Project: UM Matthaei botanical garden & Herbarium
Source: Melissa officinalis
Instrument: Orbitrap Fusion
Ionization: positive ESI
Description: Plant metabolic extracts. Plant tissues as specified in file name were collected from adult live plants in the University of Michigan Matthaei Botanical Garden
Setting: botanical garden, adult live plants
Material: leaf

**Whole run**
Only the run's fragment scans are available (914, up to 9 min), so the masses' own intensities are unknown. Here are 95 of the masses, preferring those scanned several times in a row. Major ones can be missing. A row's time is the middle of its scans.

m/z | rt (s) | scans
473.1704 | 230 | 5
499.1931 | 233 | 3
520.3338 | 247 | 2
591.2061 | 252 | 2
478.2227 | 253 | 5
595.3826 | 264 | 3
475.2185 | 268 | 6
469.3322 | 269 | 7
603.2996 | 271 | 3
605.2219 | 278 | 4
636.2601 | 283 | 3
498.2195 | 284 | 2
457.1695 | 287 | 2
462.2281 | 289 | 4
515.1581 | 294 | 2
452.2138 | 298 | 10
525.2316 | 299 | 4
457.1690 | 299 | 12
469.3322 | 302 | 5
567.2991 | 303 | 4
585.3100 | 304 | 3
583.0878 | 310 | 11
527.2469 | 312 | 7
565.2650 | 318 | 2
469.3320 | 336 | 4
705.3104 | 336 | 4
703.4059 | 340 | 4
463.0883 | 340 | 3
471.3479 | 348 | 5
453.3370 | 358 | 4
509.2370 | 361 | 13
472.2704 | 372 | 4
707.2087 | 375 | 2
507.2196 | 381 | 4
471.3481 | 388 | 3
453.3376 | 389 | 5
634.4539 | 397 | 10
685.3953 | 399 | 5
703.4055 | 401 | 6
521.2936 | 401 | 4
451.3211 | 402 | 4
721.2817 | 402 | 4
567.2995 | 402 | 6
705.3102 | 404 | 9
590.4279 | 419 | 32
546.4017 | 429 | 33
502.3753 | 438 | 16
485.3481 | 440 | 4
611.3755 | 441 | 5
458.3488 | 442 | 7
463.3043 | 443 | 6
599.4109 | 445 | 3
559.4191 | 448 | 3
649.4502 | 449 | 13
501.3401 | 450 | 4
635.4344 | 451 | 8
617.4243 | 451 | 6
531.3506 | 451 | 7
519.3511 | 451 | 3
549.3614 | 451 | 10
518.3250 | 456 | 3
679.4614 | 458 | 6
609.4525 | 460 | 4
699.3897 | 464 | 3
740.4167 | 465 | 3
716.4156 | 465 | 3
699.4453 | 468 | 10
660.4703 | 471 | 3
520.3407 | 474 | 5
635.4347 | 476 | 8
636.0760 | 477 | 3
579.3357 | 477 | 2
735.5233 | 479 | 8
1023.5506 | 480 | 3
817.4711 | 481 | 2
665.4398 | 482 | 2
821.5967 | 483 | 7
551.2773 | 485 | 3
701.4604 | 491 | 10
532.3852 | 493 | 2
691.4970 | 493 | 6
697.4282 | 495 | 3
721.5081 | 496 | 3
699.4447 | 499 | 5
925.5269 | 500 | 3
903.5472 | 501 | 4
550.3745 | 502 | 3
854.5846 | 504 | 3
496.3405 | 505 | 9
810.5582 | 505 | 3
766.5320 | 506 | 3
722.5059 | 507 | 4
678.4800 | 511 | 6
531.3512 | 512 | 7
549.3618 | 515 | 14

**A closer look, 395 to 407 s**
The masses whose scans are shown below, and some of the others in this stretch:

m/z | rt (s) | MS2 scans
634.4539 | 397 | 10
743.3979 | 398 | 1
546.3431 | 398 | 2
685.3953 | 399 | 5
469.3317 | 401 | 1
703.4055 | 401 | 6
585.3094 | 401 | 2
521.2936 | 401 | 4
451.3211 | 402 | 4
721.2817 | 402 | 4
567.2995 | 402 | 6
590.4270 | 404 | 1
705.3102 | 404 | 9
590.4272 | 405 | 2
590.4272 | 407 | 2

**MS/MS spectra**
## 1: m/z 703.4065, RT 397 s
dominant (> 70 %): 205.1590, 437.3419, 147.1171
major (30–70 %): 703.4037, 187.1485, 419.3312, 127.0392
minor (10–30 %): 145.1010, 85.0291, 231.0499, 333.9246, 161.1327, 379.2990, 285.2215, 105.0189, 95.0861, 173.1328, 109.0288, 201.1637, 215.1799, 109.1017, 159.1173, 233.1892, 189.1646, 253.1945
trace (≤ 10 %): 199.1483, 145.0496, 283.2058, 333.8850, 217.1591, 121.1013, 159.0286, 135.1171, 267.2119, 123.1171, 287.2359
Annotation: Tentative composition C39H59O11+.
Annotated peaks: m/z 85.0291 C4H5O2+ | m/z 95.0861 C7H11+ | m/z 105.0189 C3H5O4+ | m/z 109.0288 C6H5O2+ | m/z 109.1017 C8H13+ | m/z 121.1013 C9H13+ | m/z 123.1171 C9H15+ | m/z 127.0392 C6H7O3+ | m/z 135.1171 C10H15+ | m/z 145.0496 C6H9O4+ | m/z 145.1010 C11H13+ | m/z 147.1171 C11H15+ | m/z 159.0286 C6H7O5+ | m/z 159.1173 C12H15+ | m/z 161.1327 C12H17+ | m/z 173.1328 C13H17+ | m/z 187.1485 C14H19+ | m/z 189.1646 C14H21+ | m/z 199.1483 C15H19+ | m/z 201.1637 C15H21+ | m/z 205.1590 C14H21O+ | m/z 215.1799 C16H23+ | m/z 217.1591 C15H21O+ | m/z 231.0499 C9H11O7+ | m/z 233.1892 C16H25O+ | m/z 253.1945 C19H25+ | m/z 267.2119 C20H27+ | m/z 283.2058 C20H27O+ | m/z 285.2215 C20H29O+ | m/z 287.2359 C20H31O+ | m/z 379.2990 C27H39O+ | m/z 419.3312 C30H43O+ | m/z 437.3419 C30H45O2+ | m/z 703.4037 C39H59O11+ (precursor)

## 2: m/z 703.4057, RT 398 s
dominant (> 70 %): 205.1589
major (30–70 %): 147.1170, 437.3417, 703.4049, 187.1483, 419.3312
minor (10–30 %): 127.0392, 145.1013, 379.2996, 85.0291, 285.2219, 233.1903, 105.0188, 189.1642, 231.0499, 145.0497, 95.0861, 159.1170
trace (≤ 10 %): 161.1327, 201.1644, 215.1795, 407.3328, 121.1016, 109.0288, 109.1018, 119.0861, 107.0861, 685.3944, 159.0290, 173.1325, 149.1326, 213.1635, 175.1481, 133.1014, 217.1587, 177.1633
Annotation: Tentative composition C39H59O11+.
Annotated peaks: m/z 85.0291 C4H5O2+ | m/z 95.0861 C7H11+ | m/z 105.0188 C3H5O4+ | m/z 107.0861 C8H11+ | m/z 109.0288 C6H5O2+ | m/z 109.1018 C8H13+ | m/z 119.0861 C9H11+ | m/z 121.1016 C9H13+ | m/z 127.0392 C6H7O3+ | m/z 133.1014 C10H13+ | m/z 145.0497 C6H9O4+ | m/z 145.1013 C11H13+ | m/z 147.1170 C11H15+ | m/z 149.1326 C11H17+ | m/z 159.0290 C6H7O5+ | m/z 159.1170 C12H15+ | m/z 161.1327 C12H17+ | m/z 173.1325 C13H17+ | m/z 175.1481 C13H19+ | m/z 177.1633 C13H21+ | m/z 187.1483 C14H19+ | m/z 189.1642 C14H21+ | m/z 201.1644 C15H21+ | m/z 205.1589 C14H21O+ | m/z 213.1635 C16H21+ | m/z 215.1795 C16H23+ | m/z 217.1587 C15H21O+ | m/z 231.0499 C9H11O7+ | m/z 233.1903 C16H25O+ | m/z 285.2219 C20H29O+ | m/z 379.2996 C27H39O+ | m/z 407.3328 C29H43O+ | m/z 419.3312 C30H43O+ | m/z 437.3417 C30H45O2+ | m/z 685.3944 C39H57O10+ (loss of H2O) | m/z 703.4049 C39H59O11+ (precursor)

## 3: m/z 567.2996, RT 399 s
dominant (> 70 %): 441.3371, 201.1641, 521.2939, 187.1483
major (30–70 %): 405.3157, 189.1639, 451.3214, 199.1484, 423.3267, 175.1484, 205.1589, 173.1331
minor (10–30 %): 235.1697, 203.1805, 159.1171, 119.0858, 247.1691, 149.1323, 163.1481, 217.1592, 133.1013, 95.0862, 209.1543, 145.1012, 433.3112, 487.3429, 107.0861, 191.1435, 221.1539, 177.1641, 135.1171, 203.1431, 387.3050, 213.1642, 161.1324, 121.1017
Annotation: C30H47O8S+; most likely C30H46O8S as [M+H]+. No structure assigned.
Annotated peaks: m/z 95.0862 C7H11+ | m/z 107.0861 C8H11+ | m/z 119.0858 C9H11+ | m/z 121.1017 C9H13+ | m/z 133.1013 C10H13+ | m/z 135.1171 C10H15+ | m/z 145.1012 C11H13+ | m/z 149.1323 C11H17+ | m/z 159.1171 C12H15+ | m/z 161.1324 C12H17+ | m/z 163.1481 C12H19+ | m/z 173.1331 C13H17+ | m/z 175.1484 C13H19+ | m/z 177.1641 C13H21+ | m/z 187.1483 C14H19+ | m/z 189.1639 C14H21+ | m/z 191.1435 C13H19O+ | m/z 199.1484 C15H19+ | m/z 201.1641 C15H21+ | m/z 203.1431 C14H19O+ | m/z 203.1805 C15H23+ | m/z 205.1589 C14H21O+ | m/z 209.1543 C13H21O2+ | m/z 213.1642 C16H21+ | m/z 217.1592 C15H21O+ | m/z 221.1539 C14H21O2+ | m/z 235.1697 C15H23O2+ | m/z 247.1691 C16H23O2+ | m/z 387.3050 C29H39+ | m/z 405.3157 C29H41O+ | m/z 423.3267 C29H43O2+ | m/z 441.3371 C29H45O3+ | m/z 487.3429 C30H47O5+ (loss of SO3) | m/z 521.2939 C29H45O6S+ (loss of CH2O2)

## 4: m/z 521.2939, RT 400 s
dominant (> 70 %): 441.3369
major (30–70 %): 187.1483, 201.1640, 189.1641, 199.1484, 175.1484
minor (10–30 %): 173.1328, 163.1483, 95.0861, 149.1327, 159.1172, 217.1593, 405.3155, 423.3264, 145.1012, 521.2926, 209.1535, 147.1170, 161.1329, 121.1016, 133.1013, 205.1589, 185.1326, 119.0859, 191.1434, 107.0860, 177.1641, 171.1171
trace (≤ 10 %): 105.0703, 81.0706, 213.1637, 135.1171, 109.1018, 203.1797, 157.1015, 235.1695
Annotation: Mass differences fit SO3 to 441.3369. Formula candidates: C29H45O6S+ 0.67. If right, neutral C29H44O6S, [M+H]+. Assuming C29H45O6S+: fragments: 441.3369 C29H45O3+, 423.3264 C29H43O2+, 235.1695 C15H23O2+, 217.1593 C15H21O+, 213.1637 C16H21+, 209.1535 C13H21O2+, 205.1589 C14H21O+, 203.1797 C15H23+, 201.1640 C15H21+, 199.1484 C15H19+, 191.1434 C13H19O+, 189.1641 C14H21+, 187.1483 C14H19+, 185.1326 C14H17+, 177.1641 C13H21+, 175.1484 C13H19+, 173.1328 C13H17+, 171.1171 C13H15+, 163.1483 C12H19+, 161.1329 C12H17+, 159.1172 C12H15+, 157.1015 C12H13+, 149.1327 C11H17+, 147.1170 C11H15+, 145.1012 C11H13+, 135.1171 C10H15+, 133.1013 C10H13+, 121.1016 C9H13+, 119.0859 C9H11+, 109.1018 C8H13+, 107.0860 C8H11+, 105.0703 C8H9+, 95.0861 C7H11+, 81.0706 C6H9+.

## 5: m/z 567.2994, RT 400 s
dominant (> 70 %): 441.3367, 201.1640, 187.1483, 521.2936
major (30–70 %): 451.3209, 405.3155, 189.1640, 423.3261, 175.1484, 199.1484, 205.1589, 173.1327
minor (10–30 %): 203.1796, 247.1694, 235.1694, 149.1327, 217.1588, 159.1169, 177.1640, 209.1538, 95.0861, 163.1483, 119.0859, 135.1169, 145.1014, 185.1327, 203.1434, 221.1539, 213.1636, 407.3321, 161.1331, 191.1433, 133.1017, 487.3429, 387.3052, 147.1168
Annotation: C30H47O8S+; most likely C30H46O8S as [M+H]+. No structure assigned.
Annotated peaks: m/z 95.0861 C7H11+ | m/z 119.0859 C9H11+ | m/z 133.1017 C10H13+ | m/z 135.1169 C10H15+ | m/z 145.1014 C11H13+ | m/z 147.1168 C11H15+ | m/z 149.1327 C11H17+ | m/z 159.1169 C12H15+ | m/z 161.1331 C12H17+ | m/z 163.1483 C12H19+ | m/z 173.1327 C13H17+ | m/z 175.1484 C13H19+ | m/z 177.1640 C13H21+ | m/z 185.1327 C14H17+ | m/z 187.1483 C14H19+ | m/z 189.1640 C14H21+ | m/z 191.1433 C13H19O+ | m/z 199.1484 C15H19+ | m/z 201.1640 C15H21+ | m/z 203.1434 C14H19O+ | m/z 203.1796 C15H23+ | m/z 205.1589 C14H21O+ | m/z 209.1538 C13H21O2+ | m/z 213.1636 C16H21+ | m/z 217.1588 C15H21O+ | m/z 221.1539 C14H21O2+ | m/z 235.1694 C15H23O2+ | m/z 247.1694 C16H23O2+ | m/z 387.3052 C29H39+ | m/z 405.3155 C29H41O+ | m/z 407.3321 C29H43O+ | m/z 423.3261 C29H43O2+ | m/z 441.3367 C29H45O3+ | m/z 487.3429 C30H47O5+ (loss of SO3) | m/z 521.2936 C29H45O6S+ (loss of CH2O2)

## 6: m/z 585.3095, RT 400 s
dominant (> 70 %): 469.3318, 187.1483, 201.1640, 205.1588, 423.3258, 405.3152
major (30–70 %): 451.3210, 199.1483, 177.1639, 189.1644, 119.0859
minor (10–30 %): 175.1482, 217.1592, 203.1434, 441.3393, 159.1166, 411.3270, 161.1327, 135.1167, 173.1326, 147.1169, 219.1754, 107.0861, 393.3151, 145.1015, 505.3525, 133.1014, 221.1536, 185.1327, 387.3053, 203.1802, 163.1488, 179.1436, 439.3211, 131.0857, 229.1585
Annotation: C30H49O9S+; most likely C30H48O9S as [M+H]+. No structure assigned.
Annotated peaks: m/z 107.0861 C8H11+ | m/z 119.0859 C9H11+ | m/z 131.0857 C10H11+ | m/z 133.1014 C10H13+ | m/z 135.1167 C10H15+ | m/z 145.1015 C11H13+ | m/z 147.1169 C11H15+ | m/z 159.1166 C12H15+ | m/z 161.1327 C12H17+ | m/z 163.1488 C12H19+ | m/z 173.1326 C13H17+ | m/z 175.1482 C13H19+ | m/z 177.1639 C13H21+ | m/z 179.1436 C12H19O+ | m/z 185.1327 C14H17+ | m/z 187.1483 C14H19+ | m/z 189.1644 C14H21+ | m/z 199.1483 C15H19+ | m/z 201.1640 C15H21+ | m/z 203.1434 C14H19O+ | m/z 203.1802 C15H23+ | m/z 205.1588 C14H21O+ | m/z 217.1592 C15H21O+ | m/z 219.1754 C15H23O+ | m/z 221.1536 C14H21O2+ | m/z 229.1585 C16H21O+ | m/z 387.3053 C29H39+ | m/z 393.3151 C28H41O+ | m/z 405.3152 C29H41O+ | m/z 411.3270 C28H43O2+ | m/z 423.3258 C29H43O2+ | m/z 439.3211 C29H43O3+ | m/z 505.3525 C30H49O6+ (loss of SO3)

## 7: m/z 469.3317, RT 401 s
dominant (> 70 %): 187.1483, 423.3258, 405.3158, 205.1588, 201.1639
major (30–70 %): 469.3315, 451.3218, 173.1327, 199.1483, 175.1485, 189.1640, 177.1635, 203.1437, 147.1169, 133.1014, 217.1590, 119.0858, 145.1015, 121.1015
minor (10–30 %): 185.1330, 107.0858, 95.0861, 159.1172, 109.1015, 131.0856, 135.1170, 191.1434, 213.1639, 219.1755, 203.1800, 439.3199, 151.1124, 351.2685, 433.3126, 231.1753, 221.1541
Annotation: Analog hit: Asiatic Acid | CC1CCC2(C(=O)O)CCC3(C)C(=CCC4C5(C)CC(O)C(O)C(C)(CO)C5CCC43C)C2C1C | [M+H-H2O]+ | delta -2.0157 | -H2. That gives C30H45O4+. Treat the relationship as a lead only.
Annotated peaks: m/z 95.0861 C7H11+ | m/z 107.0858 C8H11+ | m/z 109.1015 C8H13+ | m/z 119.0858 C9H11+ | m/z 121.1015 C9H13+ | m/z 131.0856 C10H11+ | m/z 133.1014 C10H13+ | m/z 135.1170 C10H15+ | m/z 145.1015 C11H13+ | m/z 147.1169 C11H15+ | m/z 159.1172 C12H15+ | m/z 173.1327 C13H17+ | m/z 175.1485 C13H19+ | m/z 177.1635 C13H21+ | m/z 185.1330 C14H17+ | m/z 187.1483 C14H19+ | m/z 189.1640 C14H21+ | m/z 191.1434 C13H19O+ | m/z 199.1483 C15H19+ | m/z 201.1639 C15H21+ | m/z 203.1437 C14H19O+ | m/z 203.1800 C15H23+ | m/z 205.1588 C14H21O+ | m/z 213.1639 C16H21+ | m/z 217.1590 C15H21O+ | m/z 219.1755 C15H23O+ | m/z 405.3158 C29H41O+ (loss of CH2O2 + H2O) | m/z 423.3258 C29H43O2+ (loss of CH2O2) | m/z 433.3126 C30H41O2+ (loss of 2 H2O) | m/z 451.3218 C30H43O3+ (loss of H2O) | m/z 469.3315 C30H45O4+ (precursor)

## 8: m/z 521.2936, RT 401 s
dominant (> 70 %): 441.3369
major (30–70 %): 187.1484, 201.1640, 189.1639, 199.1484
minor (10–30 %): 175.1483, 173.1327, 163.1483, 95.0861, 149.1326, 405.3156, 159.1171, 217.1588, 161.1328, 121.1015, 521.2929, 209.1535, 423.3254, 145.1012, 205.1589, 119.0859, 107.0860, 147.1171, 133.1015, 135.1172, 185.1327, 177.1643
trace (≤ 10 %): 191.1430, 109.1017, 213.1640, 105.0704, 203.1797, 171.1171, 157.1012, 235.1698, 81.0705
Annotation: Mass differences fit SO3 to 441.3369. Formula candidates: C29H45O6S+ 0.81. If right, neutral C29H44O6S, [M+H]+. Assuming C29H45O6S+: fragments: 441.3369 C29H45O3+, 423.3254 C29H43O2+, 235.1698 C15H23O2+, 217.1588 C15H21O+, 213.1640 C16H21+, 209.1535 C13H21O2+, 205.1589 C14H21O+, 203.1797 C15H23+, 201.1640 C15H21+, 199.1484 C15H19+, 191.1430 C13H19O+, 189.1639 C14H21+, 187.1484 C14H19+, 185.1327 C14H17+, 177.1643 C13H21+, 175.1483 C13H19+, 173.1327 C13H17+, 171.1171 C13H15+, 163.1483 C12H19+, 161.1328 C12H17+, 159.1171 C12H15+, 157.1012 C12H13+, 149.1326 C11H17+, 147.1171 C11H15+, 145.1012 C11H13+, 135.1172 C10H15+, 133.1015 C10H13+, 121.1015 C9H13+, 119.0859 C9H11+, 109.1017 C8H13+, 107.0860 C8H11+, 105.0704 C8H9+, 95.0861 C7H11+, 81.0705 C6H9+.

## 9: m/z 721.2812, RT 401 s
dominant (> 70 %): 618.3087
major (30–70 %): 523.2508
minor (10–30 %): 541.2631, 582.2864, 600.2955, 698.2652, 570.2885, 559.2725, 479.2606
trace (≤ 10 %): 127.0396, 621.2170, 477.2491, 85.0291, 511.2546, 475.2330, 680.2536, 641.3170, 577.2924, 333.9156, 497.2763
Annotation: By mass alone: 127.0396 C6H7O3+, 85.0291 C4H5O2+.

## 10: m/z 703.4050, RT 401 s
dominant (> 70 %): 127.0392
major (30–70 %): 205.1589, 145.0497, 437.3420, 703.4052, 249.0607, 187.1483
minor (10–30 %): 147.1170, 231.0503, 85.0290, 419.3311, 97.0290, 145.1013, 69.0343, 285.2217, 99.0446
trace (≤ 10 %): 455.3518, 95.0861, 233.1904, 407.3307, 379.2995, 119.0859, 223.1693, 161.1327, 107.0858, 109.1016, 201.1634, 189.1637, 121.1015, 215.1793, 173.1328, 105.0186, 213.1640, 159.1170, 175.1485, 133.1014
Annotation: The ion is C39H59O11+.
Annotated peaks: m/z 69.0343 C4H5O+ | m/z 85.0290 C4H5O2+ | m/z 95.0861 C7H11+ | m/z 97.0290 C5H5O2+ | m/z 99.0446 C5H7O2+ | m/z 105.0186 C3H5O4+ | m/z 107.0858 C8H11+ | m/z 109.1016 C8H13+ | m/z 119.0859 C9H11+ | m/z 121.1015 C9H13+ | m/z 127.0392 C6H7O3+ | m/z 133.1014 C10H13+ | m/z 145.0497 C6H9O4+ | m/z 145.1013 C11H13+ | m/z 147.1170 C11H15+ | m/z 159.1170 C12H15+ | m/z 161.1327 C12H17+ | m/z 173.1328 C13H17+ | m/z 175.1485 C13H19+ | m/z 187.1483 C14H19+ | m/z 189.1637 C14H21+ | m/z 201.1634 C15H21+ | m/z 205.1589 C14H21O+ | m/z 213.1640 C16H21+ | m/z 215.1793 C16H23+ | m/z 223.1693 C14H23O2+ | m/z 231.0503 C9H11O7+ | m/z 233.1904 C16H25O+ | m/z 249.0607 C9H13O8+ | m/z 285.2217 C20H29O+ | m/z 379.2995 C27H39O+ | m/z 407.3307 C29H43O+ | m/z 419.3311 C30H43O+ | m/z 437.3420 C30H45O2+ | m/z 455.3518 C30H47O3+ | m/z 703.4052 C39H59O11+ (precursor)

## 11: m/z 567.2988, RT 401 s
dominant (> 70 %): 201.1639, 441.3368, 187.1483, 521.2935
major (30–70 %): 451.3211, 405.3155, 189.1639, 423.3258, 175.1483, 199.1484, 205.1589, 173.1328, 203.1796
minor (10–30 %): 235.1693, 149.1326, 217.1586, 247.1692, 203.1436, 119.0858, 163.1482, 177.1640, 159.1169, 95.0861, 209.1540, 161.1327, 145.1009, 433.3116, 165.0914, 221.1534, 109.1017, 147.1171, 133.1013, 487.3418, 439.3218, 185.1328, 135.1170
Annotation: Appears at about the same time as scan 6, and the two masses fit one molecule, C30H48O9S, as [M+H]+ there and [M+H-H2O]+ here. So this ion is probably C30H47O8S+.
Annotated peaks: m/z 95.0861 C7H11+ | m/z 109.1017 C8H13+ | m/z 119.0858 C9H11+ | m/z 133.1013 C10H13+ | m/z 135.1170 C10H15+ | m/z 145.1009 C11H13+ | m/z 147.1171 C11H15+ | m/z 149.1326 C11H17+ | m/z 159.1169 C12H15+ | m/z 161.1327 C12H17+ | m/z 163.1482 C12H19+ | m/z 165.0914 C10H13O2+ | m/z 173.1328 C13H17+ | m/z 175.1483 C13H19+ | m/z 177.1640 C13H21+ | m/z 185.1328 C14H17+ | m/z 187.1483 C14H19+ | m/z 189.1639 C14H21+ | m/z 199.1484 C15H19+ | m/z 201.1639 C15H21+ | m/z 203.1436 C14H19O+ | m/z 203.1796 C15H23+ | m/z 205.1589 C14H21O+ | m/z 209.1540 C13H21O2+ | m/z 217.1586 C15H21O+ | m/z 221.1534 C14H21O2+ | m/z 235.1693 C15H23O2+ | m/z 247.1692 C16H23O2+ | m/z 405.3155 C29H41O+ | m/z 423.3258 C29H43O2+ | m/z 439.3218 C29H43O3+ | m/z 441.3368 C29H45O3+ | m/z 487.3418 C30H47O5+ (loss of SO3) | m/z 521.2935 C29H45O6S+ (loss of CH2O2)

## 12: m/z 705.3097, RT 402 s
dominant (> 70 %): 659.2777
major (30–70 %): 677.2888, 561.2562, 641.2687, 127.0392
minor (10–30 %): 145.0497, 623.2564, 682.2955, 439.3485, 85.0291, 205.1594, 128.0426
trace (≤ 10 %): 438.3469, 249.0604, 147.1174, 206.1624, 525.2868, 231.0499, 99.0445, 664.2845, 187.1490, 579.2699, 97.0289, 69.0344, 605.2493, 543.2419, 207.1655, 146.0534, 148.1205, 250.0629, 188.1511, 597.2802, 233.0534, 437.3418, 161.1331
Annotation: By mass alone: 147.1174 C11H15+, 127.0392 C6H7O3+, 99.0445 C5H7O2+, 97.0289 C5H5O2+, 85.0291 C4H5O2+, 69.0344 C4H5O+.

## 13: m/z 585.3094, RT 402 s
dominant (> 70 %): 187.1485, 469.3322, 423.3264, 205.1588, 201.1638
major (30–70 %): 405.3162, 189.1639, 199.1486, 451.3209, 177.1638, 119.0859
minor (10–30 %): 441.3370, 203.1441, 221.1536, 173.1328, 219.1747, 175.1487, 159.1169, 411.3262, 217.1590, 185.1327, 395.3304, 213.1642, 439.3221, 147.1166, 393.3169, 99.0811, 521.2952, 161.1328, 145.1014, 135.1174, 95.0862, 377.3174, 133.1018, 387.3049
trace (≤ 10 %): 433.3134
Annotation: C30H49O9S+; most likely C30H48O9S as [M+H]+. No structure assigned.
Annotated peaks: m/z 95.0862 C7H11+ | m/z 99.0811 C6H11O+ | m/z 119.0859 C9H11+ | m/z 133.1018 C10H13+ | m/z 135.1174 C10H15+ | m/z 145.1014 C11H13+ | m/z 147.1166 C11H15+ | m/z 159.1169 C12H15+ | m/z 161.1328 C12H17+ | m/z 173.1328 C13H17+ | m/z 175.1487 C13H19+ | m/z 177.1638 C13H21+ | m/z 185.1327 C14H17+ | m/z 187.1485 C14H19+ | m/z 189.1639 C14H21+ | m/z 199.1486 C15H19+ | m/z 201.1638 C15H21+ | m/z 203.1441 C14H19O+ | m/z 205.1588 C14H21O+ | m/z 213.1642 C16H21+ | m/z 217.1590 C15H21O+ | m/z 219.1747 C15H23O+ | m/z 221.1536 C14H21O2+ | m/z 387.3049 C29H39+ | m/z 393.3169 C28H41O+ | m/z 395.3304 C28H43O+ | m/z 405.3162 C29H41O+ | m/z 411.3262 C28H43O2+ | m/z 423.3264 C29H43O2+ | m/z 433.3134 C27H45O2S+ | m/z 439.3221 C29H43O3+ | m/z 441.3370 C29H45O3+ | m/z 521.2952 C29H45O6S+ (loss of CH2O2 + H2O)

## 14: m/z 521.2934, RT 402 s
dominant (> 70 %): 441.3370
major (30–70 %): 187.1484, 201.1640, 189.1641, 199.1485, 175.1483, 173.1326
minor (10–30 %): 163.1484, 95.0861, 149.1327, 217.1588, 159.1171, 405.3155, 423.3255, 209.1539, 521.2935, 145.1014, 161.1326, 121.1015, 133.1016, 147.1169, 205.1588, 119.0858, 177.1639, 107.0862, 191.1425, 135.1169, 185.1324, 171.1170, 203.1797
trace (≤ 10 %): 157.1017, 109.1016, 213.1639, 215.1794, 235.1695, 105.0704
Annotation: Mass differences fit SO3 to 441.3370. Formula candidates: C29H45O6S+ 0.80. If right, neutral C29H44O6S, [M+H]+. Assuming C29H45O6S+: fragments: 441.3370 C29H45O3+, 423.3255 C29H43O2+, 235.1695 C15H23O2+, 217.1588 C15H21O+, 215.1794 C16H23+, 213.1639 C16H21+, 209.1539 C13H21O2+, 205.1588 C14H21O+, 203.1797 C15H23+, 201.1640 C15H21+, 199.1485 C15H19+, 191.1425 C13H19O+, 189.1641 C14H21+, 187.1484 C14H19+, 185.1324 C14H17+, 177.1639 C13H21+, 175.1483 C13H19+, 173.1326 C13H17+, 171.1170 C13H15+, 163.1484 C12H19+, 161.1326 C12H17+, 159.1171 C12H15+, 157.1017 C12H13+, 149.1327 C11H17+, 147.1169 C11H15+, 145.1014 C11H13+, 135.1169 C10H15+, 133.1016 C10H13+, 121.1015 C9H13+, 119.0858 C9H11+, 109.1016 C8H13+, 107.0862 C8H11+, 105.0704 C8H9+, 95.0861 C7H11+.

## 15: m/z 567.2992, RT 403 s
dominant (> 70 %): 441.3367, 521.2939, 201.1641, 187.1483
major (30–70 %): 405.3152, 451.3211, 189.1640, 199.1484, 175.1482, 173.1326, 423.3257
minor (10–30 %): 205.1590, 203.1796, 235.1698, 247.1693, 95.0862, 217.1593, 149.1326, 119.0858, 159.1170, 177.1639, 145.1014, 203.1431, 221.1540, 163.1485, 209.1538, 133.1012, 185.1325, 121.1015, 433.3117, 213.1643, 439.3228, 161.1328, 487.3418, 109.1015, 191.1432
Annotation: Appears at about the same time as scan 6, and the two masses fit one molecule, C30H48O9S, as [M+H]+ there and [M+H-H2O]+ here. That would make the ion C30H47O8S+.
Annotated peaks: m/z 95.0862 C7H11+ | m/z 109.1015 C8H13+ | m/z 119.0858 C9H11+ | m/z 121.1015 C9H13+ | m/z 133.1012 C10H13+ | m/z 145.1014 C11H13+ | m/z 149.1326 C11H17+ | m/z 159.1170 C12H15+ | m/z 161.1328 C12H17+ | m/z 163.1485 C12H19+ | m/z 173.1326 C13H17+ | m/z 175.1482 C13H19+ | m/z 177.1639 C13H21+ | m/z 185.1325 C14H17+ | m/z 187.1483 C14H19+ | m/z 189.1640 C14H21+ | m/z 191.1432 C13H19O+ | m/z 199.1484 C15H19+ | m/z 201.1641 C15H21+ | m/z 203.1431 C14H19O+ | m/z 203.1796 C15H23+ | m/z 205.1590 C14H21O+ | m/z 209.1538 C13H21O2+ | m/z 213.1643 C16H21+ | m/z 217.1593 C15H21O+ | m/z 221.1540 C14H21O2+ | m/z 235.1698 C15H23O2+ | m/z 247.1693 C16H23O2+ | m/z 405.3152 C29H41O+ | m/z 423.3257 C29H43O2+ | m/z 433.3117 C27H45O2S+ | m/z 441.3367 C29H45O3+ | m/z 487.3418 C30H47O5+ (loss of SO3) | m/z 521.2939 C29H45O6S+ (loss of CH2O2)

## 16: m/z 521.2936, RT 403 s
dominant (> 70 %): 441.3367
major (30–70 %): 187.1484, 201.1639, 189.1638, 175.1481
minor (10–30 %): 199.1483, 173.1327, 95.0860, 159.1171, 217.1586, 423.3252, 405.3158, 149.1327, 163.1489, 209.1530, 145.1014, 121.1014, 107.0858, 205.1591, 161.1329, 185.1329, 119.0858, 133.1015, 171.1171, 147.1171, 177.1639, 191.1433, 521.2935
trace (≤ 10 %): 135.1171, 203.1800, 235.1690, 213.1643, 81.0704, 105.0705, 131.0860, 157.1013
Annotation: Mass differences fit SO3 to 441.3367. Formula candidates: C29H45O6S+ 0.81. If right, neutral C29H44O6S, [M+H]+. Assuming C29H45O6S+: fragment formulas: 441.3367 C29H45O3+, 423.3252 C29H43O2+, 235.1690 C15H23O2+, 217.1586 C15H21O+, 213.1643 C16H21+, 209.1530 C13H21O2+, 205.1591 C14H21O+, 203.1800 C15H23+, 201.1639 C15H21+, 199.1483 C15H19+, 191.1433 C13H19O+, 189.1638 C14H21+, 187.1484 C14H19+, 185.1329 C14H17+, 177.1639 C13H21+, 175.1481 C13H19+, 173.1327 C13H17+, 171.1171 C13H15+, 163.1489 C12H19+, 161.1329 C12H17+, 159.1171 C12H15+, 157.1013 C12H13+, 149.1327 C11H17+, 147.1171 C11H15+, 145.1014 C11H13+, 135.1171 C10H15+, 133.1015 C10H13+, 131.0860 C10H11+, 121.1014 C9H13+, 119.0858 C9H11+, 107.0858 C8H11+, 105.0705 C8H9+, 95.0860 C7H11+, 81.0704 C6H9+.

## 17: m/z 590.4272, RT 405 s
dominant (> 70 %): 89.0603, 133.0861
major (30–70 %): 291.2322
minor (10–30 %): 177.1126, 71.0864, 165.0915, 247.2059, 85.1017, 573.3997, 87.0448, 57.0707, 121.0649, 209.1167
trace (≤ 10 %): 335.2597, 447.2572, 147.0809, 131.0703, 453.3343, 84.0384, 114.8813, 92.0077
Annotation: [M+NH4]+ of C31H56O9; a weak lead is CCCCCCCCCc1ccc(OCCOCCOCCOCCOCCOCCOCCOCCO)cc1 or something close to it. Likely class: Phenol ethers.
Ranked candidates for C31H56O9 [M+NH4]+: CCCCCCCCCc1ccc(OCCOCCOCCOCCOCCOCCOCCOCCO)cc1: 0.30 | CCCCCCC(C)(C)c1ccc(OCCOCCOCCOCCOCCOCCOCCOCCO)cc1: 0.20 | none of these: 0.50
Annotated peaks: m/z 57.0707 C4H9+ | m/z 71.0864 C5H11+ | m/z 85.1017 C6H13+ | m/z 87.0448 C4H7O2+ | m/z 121.0649 C8H9O+ | m/z 131.0703 C6H11O3+ | m/z 147.0809 C10H11O+ | m/z 165.0915 C10H13O2+ | m/z 209.1167 C12H17O3+ | m/z 247.2059 C17H27O+ | m/z 291.2322 C19H31O2+ | m/z 447.2572 C22H39O9+ | m/z 573.3997 C31H57O9+ (loss of NH3)

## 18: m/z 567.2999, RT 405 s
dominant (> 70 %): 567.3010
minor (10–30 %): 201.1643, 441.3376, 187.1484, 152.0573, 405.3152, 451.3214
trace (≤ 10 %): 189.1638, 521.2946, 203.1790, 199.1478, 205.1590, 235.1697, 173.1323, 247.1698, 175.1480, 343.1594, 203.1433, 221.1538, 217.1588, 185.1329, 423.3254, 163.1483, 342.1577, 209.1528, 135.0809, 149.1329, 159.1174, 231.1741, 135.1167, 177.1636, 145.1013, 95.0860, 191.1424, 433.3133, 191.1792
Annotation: Elutes with scan 6, and the two masses fit one molecule, C30H48O9S, as [M+H]+ there and [M+H-H2O]+ here. The ion is then C30H47O8S+.
Annotated peaks: m/z 95.0860 C7H11+ | m/z 135.0809 C9H11O+ | m/z 135.1167 C10H15+ | m/z 145.1013 C11H13+ | m/z 149.1329 C11H17+ | m/z 159.1174 C12H15+ | m/z 163.1483 C12H19+ | m/z 173.1323 C13H17+ | m/z 175.1480 C13H19+ | m/z 177.1636 C13H21+ | m/z 185.1329 C14H17+ | m/z 187.1484 C14H19+ | m/z 189.1638 C14H21+ | m/z 191.1424 C13H19O+ | m/z 191.1792 C14H23+ | m/z 199.1478 C15H19+ | m/z 201.1643 C15H21+ | m/z 203.1433 C14H19O+ | m/z 203.1790 C15H23+ | m/z 205.1590 C14H21O+ | m/z 209.1528 C13H21O2+ | m/z 217.1588 C15H21O+ | m/z 221.1538 C14H21O2+ | m/z 231.1741 C16H23O+ | m/z 235.1697 C15H23O2+ | m/z 247.1698 C16H23O2+ | m/z 343.1594 C17H27O5S+ | m/z 405.3152 C29H41O+ | m/z 423.3254 C29H43O2+ | m/z 433.3133 C27H45O2S+ | m/z 441.3376 C29H45O3+ | m/z 521.2946 C29H45O6S+ (loss of CH2O2) | m/z 567.3010 C30H47O8S+ (precursor)

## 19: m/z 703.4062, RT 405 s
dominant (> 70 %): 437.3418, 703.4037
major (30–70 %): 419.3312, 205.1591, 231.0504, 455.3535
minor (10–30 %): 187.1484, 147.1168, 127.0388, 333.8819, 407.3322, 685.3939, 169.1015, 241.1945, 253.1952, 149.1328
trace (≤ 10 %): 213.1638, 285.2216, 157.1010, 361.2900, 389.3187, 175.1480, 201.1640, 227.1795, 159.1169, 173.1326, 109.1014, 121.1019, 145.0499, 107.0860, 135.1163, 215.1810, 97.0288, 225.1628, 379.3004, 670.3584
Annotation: Tentative composition C39H59O11+.
Annotated peaks: m/z 97.0288 C5H5O2+ | m/z 107.0860 C8H11+ | m/z 109.1014 C8H13+ | m/z 121.1019 C9H13+ | m/z 127.0388 C6H7O3+ | m/z 135.1163 C10H15+ | m/z 145.0499 C6H9O4+ | m/z 147.1168 C11H15+ | m/z 149.1328 C11H17+ | m/z 157.1010 C12H13+ | m/z 159.1169 C12H15+ | m/z 169.1015 C13H13+ | m/z 173.1326 C13H17+ | m/z 175.1480 C13H19+ | m/z 187.1484 C14H19+ | m/z 201.1640 C15H21+ | m/z 205.1591 C14H21O+ | m/z 213.1638 C16H21+ | m/z 227.1795 C17H23+ | m/z 231.0504 C9H11O7+ | m/z 241.1945 C18H25+ | m/z 253.1952 C19H25+ | m/z 285.2216 C20H29O+ | m/z 361.2900 C27H37+ | m/z 379.3004 C27H39O+ | m/z 389.3187 C29H41+ | m/z 407.3322 C29H43O+ | m/z 419.3312 C30H43O+ | m/z 437.3418 C30H45O2+ | m/z 455.3535 C30H47O3+ | m/z 685.3939 C39H57O10+ (loss of H2O) | m/z 703.4037 C39H59O11+ (precursor)

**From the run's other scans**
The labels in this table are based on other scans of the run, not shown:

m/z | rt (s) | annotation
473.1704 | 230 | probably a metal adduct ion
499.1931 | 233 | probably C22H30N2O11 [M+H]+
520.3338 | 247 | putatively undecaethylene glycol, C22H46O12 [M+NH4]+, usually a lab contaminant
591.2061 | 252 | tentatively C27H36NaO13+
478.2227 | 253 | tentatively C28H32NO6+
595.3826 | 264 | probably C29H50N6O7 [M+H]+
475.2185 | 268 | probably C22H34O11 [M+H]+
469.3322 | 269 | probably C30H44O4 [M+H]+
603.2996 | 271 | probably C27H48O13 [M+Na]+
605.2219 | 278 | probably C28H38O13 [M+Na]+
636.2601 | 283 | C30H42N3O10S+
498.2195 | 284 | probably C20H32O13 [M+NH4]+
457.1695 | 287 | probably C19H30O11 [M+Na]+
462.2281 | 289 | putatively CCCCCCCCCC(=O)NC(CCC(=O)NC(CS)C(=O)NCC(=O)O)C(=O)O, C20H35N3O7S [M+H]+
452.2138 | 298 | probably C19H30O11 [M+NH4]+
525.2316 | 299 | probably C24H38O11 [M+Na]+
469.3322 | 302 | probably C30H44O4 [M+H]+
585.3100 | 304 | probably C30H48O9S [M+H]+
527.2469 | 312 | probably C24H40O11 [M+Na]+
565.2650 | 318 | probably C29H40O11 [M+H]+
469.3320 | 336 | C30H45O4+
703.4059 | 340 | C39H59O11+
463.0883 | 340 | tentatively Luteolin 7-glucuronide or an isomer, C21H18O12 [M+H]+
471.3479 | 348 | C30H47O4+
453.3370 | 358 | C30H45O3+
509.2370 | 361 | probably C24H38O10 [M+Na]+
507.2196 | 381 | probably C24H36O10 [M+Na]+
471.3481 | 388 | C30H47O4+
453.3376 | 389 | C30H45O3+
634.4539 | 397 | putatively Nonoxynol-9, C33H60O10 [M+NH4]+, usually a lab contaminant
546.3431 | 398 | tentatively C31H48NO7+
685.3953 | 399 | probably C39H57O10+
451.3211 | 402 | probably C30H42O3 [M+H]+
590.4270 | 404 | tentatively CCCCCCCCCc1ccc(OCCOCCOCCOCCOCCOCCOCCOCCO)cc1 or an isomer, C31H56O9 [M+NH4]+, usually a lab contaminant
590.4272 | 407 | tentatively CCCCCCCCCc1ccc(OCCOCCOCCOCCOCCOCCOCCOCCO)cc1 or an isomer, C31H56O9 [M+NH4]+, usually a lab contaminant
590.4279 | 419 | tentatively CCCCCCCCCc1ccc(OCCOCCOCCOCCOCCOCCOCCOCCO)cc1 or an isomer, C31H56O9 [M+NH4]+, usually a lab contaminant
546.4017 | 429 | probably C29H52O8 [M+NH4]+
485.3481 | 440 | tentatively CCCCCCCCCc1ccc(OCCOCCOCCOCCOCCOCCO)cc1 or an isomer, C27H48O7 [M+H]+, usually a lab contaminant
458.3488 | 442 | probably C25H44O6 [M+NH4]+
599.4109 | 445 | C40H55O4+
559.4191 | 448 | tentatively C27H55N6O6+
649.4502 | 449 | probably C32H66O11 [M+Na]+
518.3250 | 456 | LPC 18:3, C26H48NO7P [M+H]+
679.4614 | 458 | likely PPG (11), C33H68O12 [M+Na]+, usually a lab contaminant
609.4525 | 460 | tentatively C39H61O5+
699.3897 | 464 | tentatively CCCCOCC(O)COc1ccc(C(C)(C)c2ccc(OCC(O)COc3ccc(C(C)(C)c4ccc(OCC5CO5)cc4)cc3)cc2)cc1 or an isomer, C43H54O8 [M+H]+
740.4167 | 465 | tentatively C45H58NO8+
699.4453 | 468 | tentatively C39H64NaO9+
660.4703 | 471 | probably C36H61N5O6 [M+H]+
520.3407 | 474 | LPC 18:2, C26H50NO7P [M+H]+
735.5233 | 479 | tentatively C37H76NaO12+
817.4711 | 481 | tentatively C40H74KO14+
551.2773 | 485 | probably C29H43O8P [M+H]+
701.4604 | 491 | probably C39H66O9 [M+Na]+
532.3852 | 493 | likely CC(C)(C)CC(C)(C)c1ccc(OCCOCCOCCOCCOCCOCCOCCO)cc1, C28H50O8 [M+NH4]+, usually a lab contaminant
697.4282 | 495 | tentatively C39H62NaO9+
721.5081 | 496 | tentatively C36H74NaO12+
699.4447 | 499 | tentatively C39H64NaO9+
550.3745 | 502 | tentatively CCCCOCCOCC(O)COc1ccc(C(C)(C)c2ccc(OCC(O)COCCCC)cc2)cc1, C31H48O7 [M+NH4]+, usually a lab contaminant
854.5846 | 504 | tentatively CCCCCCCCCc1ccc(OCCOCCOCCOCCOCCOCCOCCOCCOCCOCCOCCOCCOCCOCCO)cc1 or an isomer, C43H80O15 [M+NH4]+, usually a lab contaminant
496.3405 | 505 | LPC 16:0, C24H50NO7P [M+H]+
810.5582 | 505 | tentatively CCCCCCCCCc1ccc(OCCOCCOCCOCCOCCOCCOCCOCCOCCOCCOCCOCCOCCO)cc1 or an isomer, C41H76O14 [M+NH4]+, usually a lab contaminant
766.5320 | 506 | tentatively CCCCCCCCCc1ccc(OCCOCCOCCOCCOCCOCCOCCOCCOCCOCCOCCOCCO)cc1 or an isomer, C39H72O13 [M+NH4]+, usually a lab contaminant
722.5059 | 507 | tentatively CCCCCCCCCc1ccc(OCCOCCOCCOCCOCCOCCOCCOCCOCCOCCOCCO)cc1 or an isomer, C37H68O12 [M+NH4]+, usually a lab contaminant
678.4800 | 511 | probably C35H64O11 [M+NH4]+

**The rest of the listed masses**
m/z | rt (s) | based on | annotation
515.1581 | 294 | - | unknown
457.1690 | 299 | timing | probably [M+Na]+ of the molecule that gives 452.2138 (C19H30O11)
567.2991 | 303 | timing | probably [M+H-H2O]+ of the molecule that gives 585.3100 (C30H48O9S)
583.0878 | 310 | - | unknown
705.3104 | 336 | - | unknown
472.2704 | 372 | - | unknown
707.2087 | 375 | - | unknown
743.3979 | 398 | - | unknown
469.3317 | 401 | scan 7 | C30H45O4+
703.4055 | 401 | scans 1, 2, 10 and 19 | tentatively C39H59O11+
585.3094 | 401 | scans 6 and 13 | probably C30H48O9S [M+H]+
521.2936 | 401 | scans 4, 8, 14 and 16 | unknown
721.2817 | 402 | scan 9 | unknown
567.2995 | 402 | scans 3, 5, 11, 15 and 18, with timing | probably [M+H-H2O]+ of the molecule that gives 585.3094 (C30H48O9S)
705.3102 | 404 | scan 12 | unknown
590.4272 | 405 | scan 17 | tentatively CCCCCCCCCc1ccc(OCCOCCOCCOCCOCCOCCOCCOCCO)cc1 or an isomer, C31H56O9 [M+NH4]+, usually a lab contaminant
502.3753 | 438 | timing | probably [M+NH4]+ of the molecule that gives 485.3481 (tentatively CCCCCCCCCc1ccc(OCCOCCOCCOCCOCCOCCO)cc1 or an isomer), usually a lab contaminant
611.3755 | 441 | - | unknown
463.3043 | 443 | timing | probably [M+Na]+ of the molecule that gives 458.3488 (C25H44O6)
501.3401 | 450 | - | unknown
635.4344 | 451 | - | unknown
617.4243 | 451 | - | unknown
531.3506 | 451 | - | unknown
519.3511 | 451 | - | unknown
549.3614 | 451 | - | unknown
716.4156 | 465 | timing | probably [M+NH4]+ of the molecule that gives 699.3897 (C43H54O8)
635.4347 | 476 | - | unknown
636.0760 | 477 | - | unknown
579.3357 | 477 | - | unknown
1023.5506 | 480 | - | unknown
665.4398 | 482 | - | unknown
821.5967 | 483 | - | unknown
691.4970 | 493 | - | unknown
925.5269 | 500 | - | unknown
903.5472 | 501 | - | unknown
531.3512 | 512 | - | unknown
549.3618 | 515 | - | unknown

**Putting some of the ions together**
- At 298 s, 2 masses probably come from one molecule, C19H30O11: 452.2138 [M+NH4]+ and 457.1690 [M+Na]+.
- At 304 s, 2 masses probably come from one molecule, C30H48O9S: 585.3100 [M+H]+ and 567.2991 [M+H-H2O]+.
- At 401 s, 2 masses probably come from one molecule, C30H48O9S: 585.3094 [M+H]+ and 567.2995 [M+H-H2O]+.
- At 440 s, 2 masses probably come from one molecule, tentatively CCCCCCCCCc1ccc(OCCOCCOCCOCCOCCOCCO)cc1 or an isomer (C27H48O7), usually a lab contaminant: 485.3481 [M+H]+ and 502.3753 [M+NH4]+.
- At 442 s, 2 masses probably come from one molecule, C25H44O6: 458.3488 [M+NH4]+ and 463.3043 [M+Na]+.
- At 464 s, 2 masses probably come from one molecule, tentatively CCCCOCC(O)COc1ccc(C(C)(C)c2ccc(OCC(O)COc3ccc(C(C)(C)c4ccc(OCC5CO5)cc4)cc3)cc2)cc1 or an isomer (C43H54O8): 699.3897 [M+H]+ and 716.4156 [M+NH4]+.